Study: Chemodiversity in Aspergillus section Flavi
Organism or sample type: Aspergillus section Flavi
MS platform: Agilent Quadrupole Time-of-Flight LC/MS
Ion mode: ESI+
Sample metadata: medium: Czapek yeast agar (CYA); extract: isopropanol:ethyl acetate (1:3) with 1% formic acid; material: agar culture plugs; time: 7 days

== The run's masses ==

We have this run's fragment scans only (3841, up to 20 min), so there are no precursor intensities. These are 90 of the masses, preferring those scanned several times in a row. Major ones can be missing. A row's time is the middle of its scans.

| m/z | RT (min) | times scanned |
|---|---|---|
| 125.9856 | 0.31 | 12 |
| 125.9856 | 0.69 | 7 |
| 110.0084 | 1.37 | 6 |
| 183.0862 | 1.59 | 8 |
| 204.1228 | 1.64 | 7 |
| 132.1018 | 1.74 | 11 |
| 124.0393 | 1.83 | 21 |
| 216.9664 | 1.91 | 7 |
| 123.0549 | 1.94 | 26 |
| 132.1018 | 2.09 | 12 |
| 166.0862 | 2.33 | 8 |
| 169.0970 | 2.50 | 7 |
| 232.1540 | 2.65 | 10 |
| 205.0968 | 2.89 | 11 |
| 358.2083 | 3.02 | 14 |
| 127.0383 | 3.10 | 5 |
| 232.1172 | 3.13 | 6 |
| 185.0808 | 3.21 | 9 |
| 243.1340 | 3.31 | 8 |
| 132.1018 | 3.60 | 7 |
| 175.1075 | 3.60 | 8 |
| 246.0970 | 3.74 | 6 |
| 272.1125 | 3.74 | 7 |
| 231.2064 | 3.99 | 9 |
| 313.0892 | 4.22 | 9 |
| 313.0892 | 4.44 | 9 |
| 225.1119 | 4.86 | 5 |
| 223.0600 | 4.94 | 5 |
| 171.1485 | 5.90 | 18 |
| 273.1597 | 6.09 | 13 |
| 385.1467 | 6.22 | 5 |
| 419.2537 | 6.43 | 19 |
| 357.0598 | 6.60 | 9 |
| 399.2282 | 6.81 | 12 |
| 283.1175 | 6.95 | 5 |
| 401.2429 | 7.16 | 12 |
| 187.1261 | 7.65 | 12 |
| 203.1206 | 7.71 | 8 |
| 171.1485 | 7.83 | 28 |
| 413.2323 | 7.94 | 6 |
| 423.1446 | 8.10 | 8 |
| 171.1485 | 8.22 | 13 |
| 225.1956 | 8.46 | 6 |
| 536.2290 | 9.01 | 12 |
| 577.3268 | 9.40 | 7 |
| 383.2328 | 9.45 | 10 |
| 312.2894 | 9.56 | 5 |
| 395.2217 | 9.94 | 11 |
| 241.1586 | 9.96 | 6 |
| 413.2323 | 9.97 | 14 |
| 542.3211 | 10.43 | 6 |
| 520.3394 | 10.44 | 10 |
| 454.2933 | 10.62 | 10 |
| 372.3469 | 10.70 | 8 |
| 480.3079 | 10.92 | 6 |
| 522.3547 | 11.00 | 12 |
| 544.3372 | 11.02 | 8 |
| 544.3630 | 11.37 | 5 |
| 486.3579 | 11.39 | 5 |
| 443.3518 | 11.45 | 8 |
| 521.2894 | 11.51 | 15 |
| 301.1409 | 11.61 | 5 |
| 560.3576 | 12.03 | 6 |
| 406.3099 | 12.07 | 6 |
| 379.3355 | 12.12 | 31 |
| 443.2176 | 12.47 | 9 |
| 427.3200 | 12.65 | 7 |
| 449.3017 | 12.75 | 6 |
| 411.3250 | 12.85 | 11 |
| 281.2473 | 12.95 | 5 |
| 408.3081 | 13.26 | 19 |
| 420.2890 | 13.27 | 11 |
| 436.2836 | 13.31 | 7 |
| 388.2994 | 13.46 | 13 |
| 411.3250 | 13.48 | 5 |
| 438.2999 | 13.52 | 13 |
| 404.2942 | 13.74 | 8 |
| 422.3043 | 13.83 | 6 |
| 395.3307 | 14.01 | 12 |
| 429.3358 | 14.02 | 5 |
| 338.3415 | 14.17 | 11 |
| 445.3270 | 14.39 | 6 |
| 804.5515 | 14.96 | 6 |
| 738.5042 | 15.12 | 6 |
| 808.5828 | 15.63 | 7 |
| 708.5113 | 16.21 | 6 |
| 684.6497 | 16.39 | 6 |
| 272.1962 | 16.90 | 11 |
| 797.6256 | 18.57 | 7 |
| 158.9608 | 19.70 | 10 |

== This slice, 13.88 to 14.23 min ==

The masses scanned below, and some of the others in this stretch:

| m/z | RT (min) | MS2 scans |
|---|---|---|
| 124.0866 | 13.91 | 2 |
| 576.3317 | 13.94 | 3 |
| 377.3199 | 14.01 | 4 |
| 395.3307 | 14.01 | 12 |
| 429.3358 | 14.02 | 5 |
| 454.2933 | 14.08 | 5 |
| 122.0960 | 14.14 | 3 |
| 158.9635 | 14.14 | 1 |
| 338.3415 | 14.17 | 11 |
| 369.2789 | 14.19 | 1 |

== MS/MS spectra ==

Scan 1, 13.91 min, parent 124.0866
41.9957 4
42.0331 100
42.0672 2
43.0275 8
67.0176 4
C6H10N3+; most likely C6H9N3 as [M+H]+. No structure assigned.
Possible structures for C6H9N3 [M+H]+ (probability):
3,3'-Iminobispropanenitrile, N#CCCNCCC#N (0.30)
benzene-1,2,4-triamine, Nc1ccc(N)c(N)c1 (0.05)
2-amino-4,6-dimethylpyrimidine, Cc1cc(C)nc(N)n1 (0.04)
something else (0.61)
Annotated peaks:
42.0331 C2H4N+

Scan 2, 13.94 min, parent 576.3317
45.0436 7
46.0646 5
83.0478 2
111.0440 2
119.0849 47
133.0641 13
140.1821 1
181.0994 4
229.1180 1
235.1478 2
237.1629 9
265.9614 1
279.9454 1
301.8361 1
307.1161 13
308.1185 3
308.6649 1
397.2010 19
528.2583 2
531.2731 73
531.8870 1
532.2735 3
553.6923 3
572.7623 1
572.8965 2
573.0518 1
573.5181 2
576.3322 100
Precursor loses C2H7N to 531.2731. Formula candidates: C35H46NO6+ 0.65. Under C35H46NO6+: fragments: 531.2731 C33H39O6+, 397.2010 C24H29O5+, 307.1161 C16H19O6+, 237.1629 C18H21+, 133.0641 C9H9O+, 119.0849 C9H11+, 46.0646 C2H8N+.

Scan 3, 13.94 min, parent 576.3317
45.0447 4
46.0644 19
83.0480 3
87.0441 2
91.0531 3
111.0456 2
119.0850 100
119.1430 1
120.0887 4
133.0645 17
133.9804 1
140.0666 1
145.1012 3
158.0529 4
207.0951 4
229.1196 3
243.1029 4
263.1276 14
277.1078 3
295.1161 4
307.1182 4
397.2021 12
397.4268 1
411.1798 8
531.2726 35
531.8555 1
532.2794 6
Precursor loses C2H7N to 531.2726. Small ions: 119.0850 C9H11+, 46.0644 C2H8N+.

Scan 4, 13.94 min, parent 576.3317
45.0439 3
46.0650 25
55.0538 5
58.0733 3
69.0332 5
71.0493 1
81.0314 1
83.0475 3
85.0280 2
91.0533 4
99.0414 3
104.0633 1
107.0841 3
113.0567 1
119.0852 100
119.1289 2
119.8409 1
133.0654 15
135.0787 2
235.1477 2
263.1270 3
Small ions: 119.0852 C9H11+, 46.0650 C2H8N+.

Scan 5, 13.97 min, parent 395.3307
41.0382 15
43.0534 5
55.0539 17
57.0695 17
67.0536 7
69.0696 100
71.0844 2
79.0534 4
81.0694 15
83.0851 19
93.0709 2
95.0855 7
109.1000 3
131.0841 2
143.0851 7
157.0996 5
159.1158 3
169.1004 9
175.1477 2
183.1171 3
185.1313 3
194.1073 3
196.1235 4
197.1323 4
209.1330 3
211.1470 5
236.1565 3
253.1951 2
C28H43O+; most likely C28H42O as [M+H]+. No structure assigned.
Annotated peaks:
211.1470 C16H19+
197.1323 C15H17+
169.1004 C13H13+
143.0851 C11H11+
95.0855 C7H11+
83.0851 C6H11+
81.0694 C6H9+
79.0534 C6H7+
69.0696 C5H9+
67.0536 C5H7+
57.0695 C4H9+
55.0539 C4H7+
43.0534 C3H7+
41.0382 C3H5+

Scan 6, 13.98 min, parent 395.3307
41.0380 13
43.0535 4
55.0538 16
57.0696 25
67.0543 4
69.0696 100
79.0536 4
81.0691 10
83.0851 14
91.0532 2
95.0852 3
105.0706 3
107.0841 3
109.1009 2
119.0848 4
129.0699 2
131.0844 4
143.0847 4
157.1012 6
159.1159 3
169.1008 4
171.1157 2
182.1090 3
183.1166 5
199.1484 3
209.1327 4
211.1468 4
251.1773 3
C28H43O+; most likely C28H42O as [M+H]+. No structure assigned.
Annotated peaks:
183.1166 C14H15+
169.1008 C13H13+
157.1012 C12H13+
143.0847 C11H11+
131.0844 C10H11+
83.0851 C6H11+
81.0691 C6H9+
69.0696 C5H9+
57.0696 C4H9+
55.0538 C4H7+
43.0535 C3H7+
41.0380 C3H5+

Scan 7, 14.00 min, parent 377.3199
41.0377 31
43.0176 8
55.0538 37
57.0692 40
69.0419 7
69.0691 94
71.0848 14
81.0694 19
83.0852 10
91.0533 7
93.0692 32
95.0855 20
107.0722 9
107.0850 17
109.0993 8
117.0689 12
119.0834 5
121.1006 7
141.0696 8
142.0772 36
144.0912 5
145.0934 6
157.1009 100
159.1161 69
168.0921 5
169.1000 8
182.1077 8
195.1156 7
Appears at about the same time as scan 5, and the two masses fit one molecule, C28H42O, as [M+H]+ there and [M+H-H2O]+ here. So this ion is probably C28H41+.
Annotated peaks:
195.1156 C15H15+
169.1000 C13H13+
159.1161 C12H15+
157.1009 C12H13+
142.0772 C11H10+•
141.0696 C11H9+
121.1006 C9H13+
117.0689 C9H9+
107.0850 C8H11+
95.0855 C7H11+
93.0692 C7H9+
91.0533 C7H7+
83.0852 C6H11+
81.0694 C6H9+
71.0848 C5H11+
69.0691 C5H9+
57.0692 C4H9+
55.0538 C4H7+
41.0377 C3H5+

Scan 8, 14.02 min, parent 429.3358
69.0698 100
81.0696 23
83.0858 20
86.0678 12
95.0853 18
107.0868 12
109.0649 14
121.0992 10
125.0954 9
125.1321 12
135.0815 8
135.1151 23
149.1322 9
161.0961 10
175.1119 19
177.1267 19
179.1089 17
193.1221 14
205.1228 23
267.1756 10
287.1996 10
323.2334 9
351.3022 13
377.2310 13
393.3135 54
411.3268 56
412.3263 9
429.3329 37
C28H45O3+; most likely C28H44O3 as [M+H]+. No structure assigned.
Annotated peaks:
429.3329 C28H45O3+ precursor
393.3135 C28H41O+
287.1996 C19H27O2+
205.1228 C13H17O2+
193.1221 C12H17O2+
177.1267 C12H17O+
175.1119 C12H15O+
161.0961 C11H13O+
149.1322 C11H17+
125.1321 C9H17+
125.0954 C8H13O+
109.0649 C7H9O+
95.0853 C7H11+
83.0858 C6H11+
81.0696 C6H9+
69.0698 C5H9+

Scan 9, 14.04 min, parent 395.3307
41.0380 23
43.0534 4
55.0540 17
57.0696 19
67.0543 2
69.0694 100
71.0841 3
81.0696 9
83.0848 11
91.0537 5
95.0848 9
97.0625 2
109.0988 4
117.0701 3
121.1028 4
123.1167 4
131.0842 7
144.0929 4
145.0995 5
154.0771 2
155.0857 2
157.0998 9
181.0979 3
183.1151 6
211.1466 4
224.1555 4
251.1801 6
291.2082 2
C28H43O+; most likely C28H42O as [M+H]+. No structure assigned.
Annotated peaks:
95.0848 C7H11+
91.0537 C7H7+
83.0848 C6H11+
81.0696 C6H9+
69.0694 C5H9+
57.0696 C4H9+
55.0540 C4H7+
43.0534 C3H7+
41.0380 C3H5+

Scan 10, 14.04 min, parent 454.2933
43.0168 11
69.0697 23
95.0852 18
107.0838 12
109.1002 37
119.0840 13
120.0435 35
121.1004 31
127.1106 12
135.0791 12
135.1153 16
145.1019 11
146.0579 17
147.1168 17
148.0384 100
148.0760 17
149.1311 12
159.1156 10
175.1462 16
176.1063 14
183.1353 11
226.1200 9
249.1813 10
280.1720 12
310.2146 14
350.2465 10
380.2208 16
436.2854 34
Best ion formula, uncertain: C28H40NO4+. A better scan would help confirm this.
Annotated peaks:
436.2854 C28H38NO3+
380.2208 C24H30NO3+
350.2465 C24H32NO+
176.1063 C11H14NO+
159.1156 C12H15+
147.1168 C11H15+
145.1019 C11H13+
127.1106 C8H15O+
121.1004 C9H13+
109.1002 C8H13+
95.0852 C7H11+
69.0697 C5H9+
43.0168 C2H3O+

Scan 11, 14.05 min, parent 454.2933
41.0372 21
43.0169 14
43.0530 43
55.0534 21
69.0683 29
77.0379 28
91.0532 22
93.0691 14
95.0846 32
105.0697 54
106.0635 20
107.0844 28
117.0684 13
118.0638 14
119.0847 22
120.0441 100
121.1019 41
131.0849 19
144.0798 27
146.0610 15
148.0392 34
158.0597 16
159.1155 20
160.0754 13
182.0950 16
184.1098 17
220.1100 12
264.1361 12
Best ion formula, uncertain: C28H40NO4+. A better scan would help confirm this.
Annotated peaks:
264.1361 C15H20O4+•
160.0754 C10H10NO+
158.0597 C10H8NO+
148.0392 C8H6NO2+
144.0798 C10H10N+
131.0849 C10H11+
121.1019 C9H13+
120.0441 C7H6NO+
119.0847 C9H11+
107.0844 C8H11+
105.0697 C8H9+
95.0846 C7H11+
93.0691 C7H9+
91.0532 C7H7+
77.0379 C6H5+
55.0534 C4H7+
43.0169 C2H3O+

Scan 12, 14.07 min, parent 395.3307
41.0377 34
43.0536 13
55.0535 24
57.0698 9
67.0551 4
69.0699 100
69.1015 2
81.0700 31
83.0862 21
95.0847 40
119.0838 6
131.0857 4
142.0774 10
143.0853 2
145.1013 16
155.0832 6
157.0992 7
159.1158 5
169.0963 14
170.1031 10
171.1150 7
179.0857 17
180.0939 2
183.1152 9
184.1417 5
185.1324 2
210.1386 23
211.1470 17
C28H43O+; most likely C28H42O as [M+H]+. No structure assigned.
Annotated peaks:
211.1470 C16H19+
179.0857 C14H11+
159.1158 C12H15+
145.1013 C11H13+
131.0857 C10H11+
95.0847 C7H11+
83.0862 C6H11+
81.0700 C6H9+
69.0699 C5H9+
57.0698 C4H9+
55.0535 C4H7+
43.0536 C3H7+
41.0377 C3H5+

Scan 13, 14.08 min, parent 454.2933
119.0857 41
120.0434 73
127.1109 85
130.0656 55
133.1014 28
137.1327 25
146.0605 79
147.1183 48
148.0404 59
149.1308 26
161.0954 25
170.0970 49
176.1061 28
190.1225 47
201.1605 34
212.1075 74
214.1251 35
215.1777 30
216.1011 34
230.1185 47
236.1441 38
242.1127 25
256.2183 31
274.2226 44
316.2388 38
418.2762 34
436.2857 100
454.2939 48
Best ion formula, uncertain: C28H40NO4+. A better scan would help confirm this.
Annotated peaks:
454.2939 C28H40NO4+ precursor
316.2388 C21H32O2+•
256.2183 C19H28+•
216.1011 C13H14NO2+
212.1075 C14H14NO+
190.1225 C12H16NO+
176.1061 C11H14NO+
170.0970 C12H12N+
161.0954 C11H13O+
146.0605 C9H8NO+
137.1327 C10H17+
133.1014 C10H13+
130.0656 C9H8N+
127.1109 C8H15O+
120.0434 C7H6NO+
119.0857 C9H11+

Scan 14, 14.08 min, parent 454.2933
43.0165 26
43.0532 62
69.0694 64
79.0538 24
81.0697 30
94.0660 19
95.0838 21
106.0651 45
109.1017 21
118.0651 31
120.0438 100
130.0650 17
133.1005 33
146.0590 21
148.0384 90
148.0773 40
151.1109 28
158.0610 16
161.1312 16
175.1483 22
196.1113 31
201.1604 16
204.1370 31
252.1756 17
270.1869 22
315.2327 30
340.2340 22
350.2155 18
Best ion formula, uncertain: C28H40NO4+. A better scan would help confirm this.
Annotated peaks:
204.1370 C13H18NO+
196.1113 C14H14N+
175.1483 C13H19+
151.1109 C10H15O+
148.0384 C8H6NO2+
146.0590 C9H8NO+
133.1005 C10H13+
130.0650 C9H8N+
120.0438 C7H6NO+
118.0651 C8H8N+
109.1017 C8H13+
106.0651 C7H8N+
94.0660 C6H8N+
81.0697 C6H9+
79.0538 C6H7+
69.0694 C5H9+
43.0532 C3H7+

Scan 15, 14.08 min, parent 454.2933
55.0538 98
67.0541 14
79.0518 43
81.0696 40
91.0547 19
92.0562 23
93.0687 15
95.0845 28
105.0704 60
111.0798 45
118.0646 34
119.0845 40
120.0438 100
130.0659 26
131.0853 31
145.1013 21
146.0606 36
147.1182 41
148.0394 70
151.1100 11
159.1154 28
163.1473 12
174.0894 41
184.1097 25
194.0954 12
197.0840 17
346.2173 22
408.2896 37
Best ion formula, uncertain: C28H40NO4+. A better scan would help confirm this.
Annotated peaks:
408.2896 C27H38NO2+
197.0840 C13H11NO+•
194.0954 C14H12N+
163.1473 C12H19+
148.0394 C8H6NO2+
146.0606 C9H8NO+
145.1013 C11H13+
131.0853 C10H11+
120.0438 C7H6NO+
119.0845 C9H11+
118.0646 C8H8N+
111.0798 C7H11O+
105.0704 C8H9+
95.0845 C7H11+
91.0547 C7H7+
81.0696 C6H9+
67.0541 C5H7+
55.0538 C4H7+

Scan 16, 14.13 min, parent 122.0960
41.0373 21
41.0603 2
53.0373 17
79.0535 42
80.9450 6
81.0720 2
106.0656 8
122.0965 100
C8H12N+; most likely C8H11N as [M+H]+. No structure assigned. Class: Pyridines and derivatives. A better scan would help confirm this.
Possible structures for C8H11N [M+H]+ (probability):
2,4,6-Trimethylpyridine, Cc1cc(C)nc(C)c1 (0.39)
2,3,6-trimethylpyridine, Cc1ccc(C)c(C)n1 (0.05)
something else (0.56)
Annotated peaks:
122.0965 C8H12N+ precursor
106.0656 C7H8N+
79.0535 C6H7+

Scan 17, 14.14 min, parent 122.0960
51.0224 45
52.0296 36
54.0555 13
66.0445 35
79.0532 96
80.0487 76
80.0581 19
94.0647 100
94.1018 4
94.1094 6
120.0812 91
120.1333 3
C8H12N+; most likely C8H11N as [M+H]+. No structure assigned.
Annotated peaks:
94.0647 C6H8N+
80.0487 C5H6N+
79.0532 C6H7+
51.0224 C4H3+

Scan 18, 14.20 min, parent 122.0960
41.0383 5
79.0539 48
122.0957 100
The ion is C8H12N+. Class: Pyridines and derivatives. A better scan would help confirm this.
Annotated peaks:
122.0957 C8H12N+ precursor
79.0539 C6H7+
41.0383 C3H5+

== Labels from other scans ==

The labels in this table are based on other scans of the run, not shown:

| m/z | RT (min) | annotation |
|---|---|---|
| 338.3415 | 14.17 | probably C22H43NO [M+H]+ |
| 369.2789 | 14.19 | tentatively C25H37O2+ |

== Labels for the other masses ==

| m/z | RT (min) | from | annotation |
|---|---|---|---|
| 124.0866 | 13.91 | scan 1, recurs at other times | probably C6H9N3 [M+H]+ (perhaps background, or a peak's tail) |
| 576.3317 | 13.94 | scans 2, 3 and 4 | unknown |
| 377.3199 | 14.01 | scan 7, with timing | probably [M+H-H2O]+ of the molecule that gives 395.3307 (C28H42O) |
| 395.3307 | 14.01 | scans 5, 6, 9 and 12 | probably C28H42O [M+H]+ |
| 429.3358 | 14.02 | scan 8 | probably C28H44O3 [M+H]+ |
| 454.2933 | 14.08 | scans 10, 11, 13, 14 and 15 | tentatively C28H40NO4+ |
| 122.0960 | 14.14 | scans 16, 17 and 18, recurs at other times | probably C8H11N [M+H]+ (perhaps background, or a peak's tail) |
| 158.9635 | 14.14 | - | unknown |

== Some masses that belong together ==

- At 14.01 min, 2 masses probably come from one molecule, C28H42O: 395.3307 [M+H]+ and 377.3199 [M+H-H2O]+.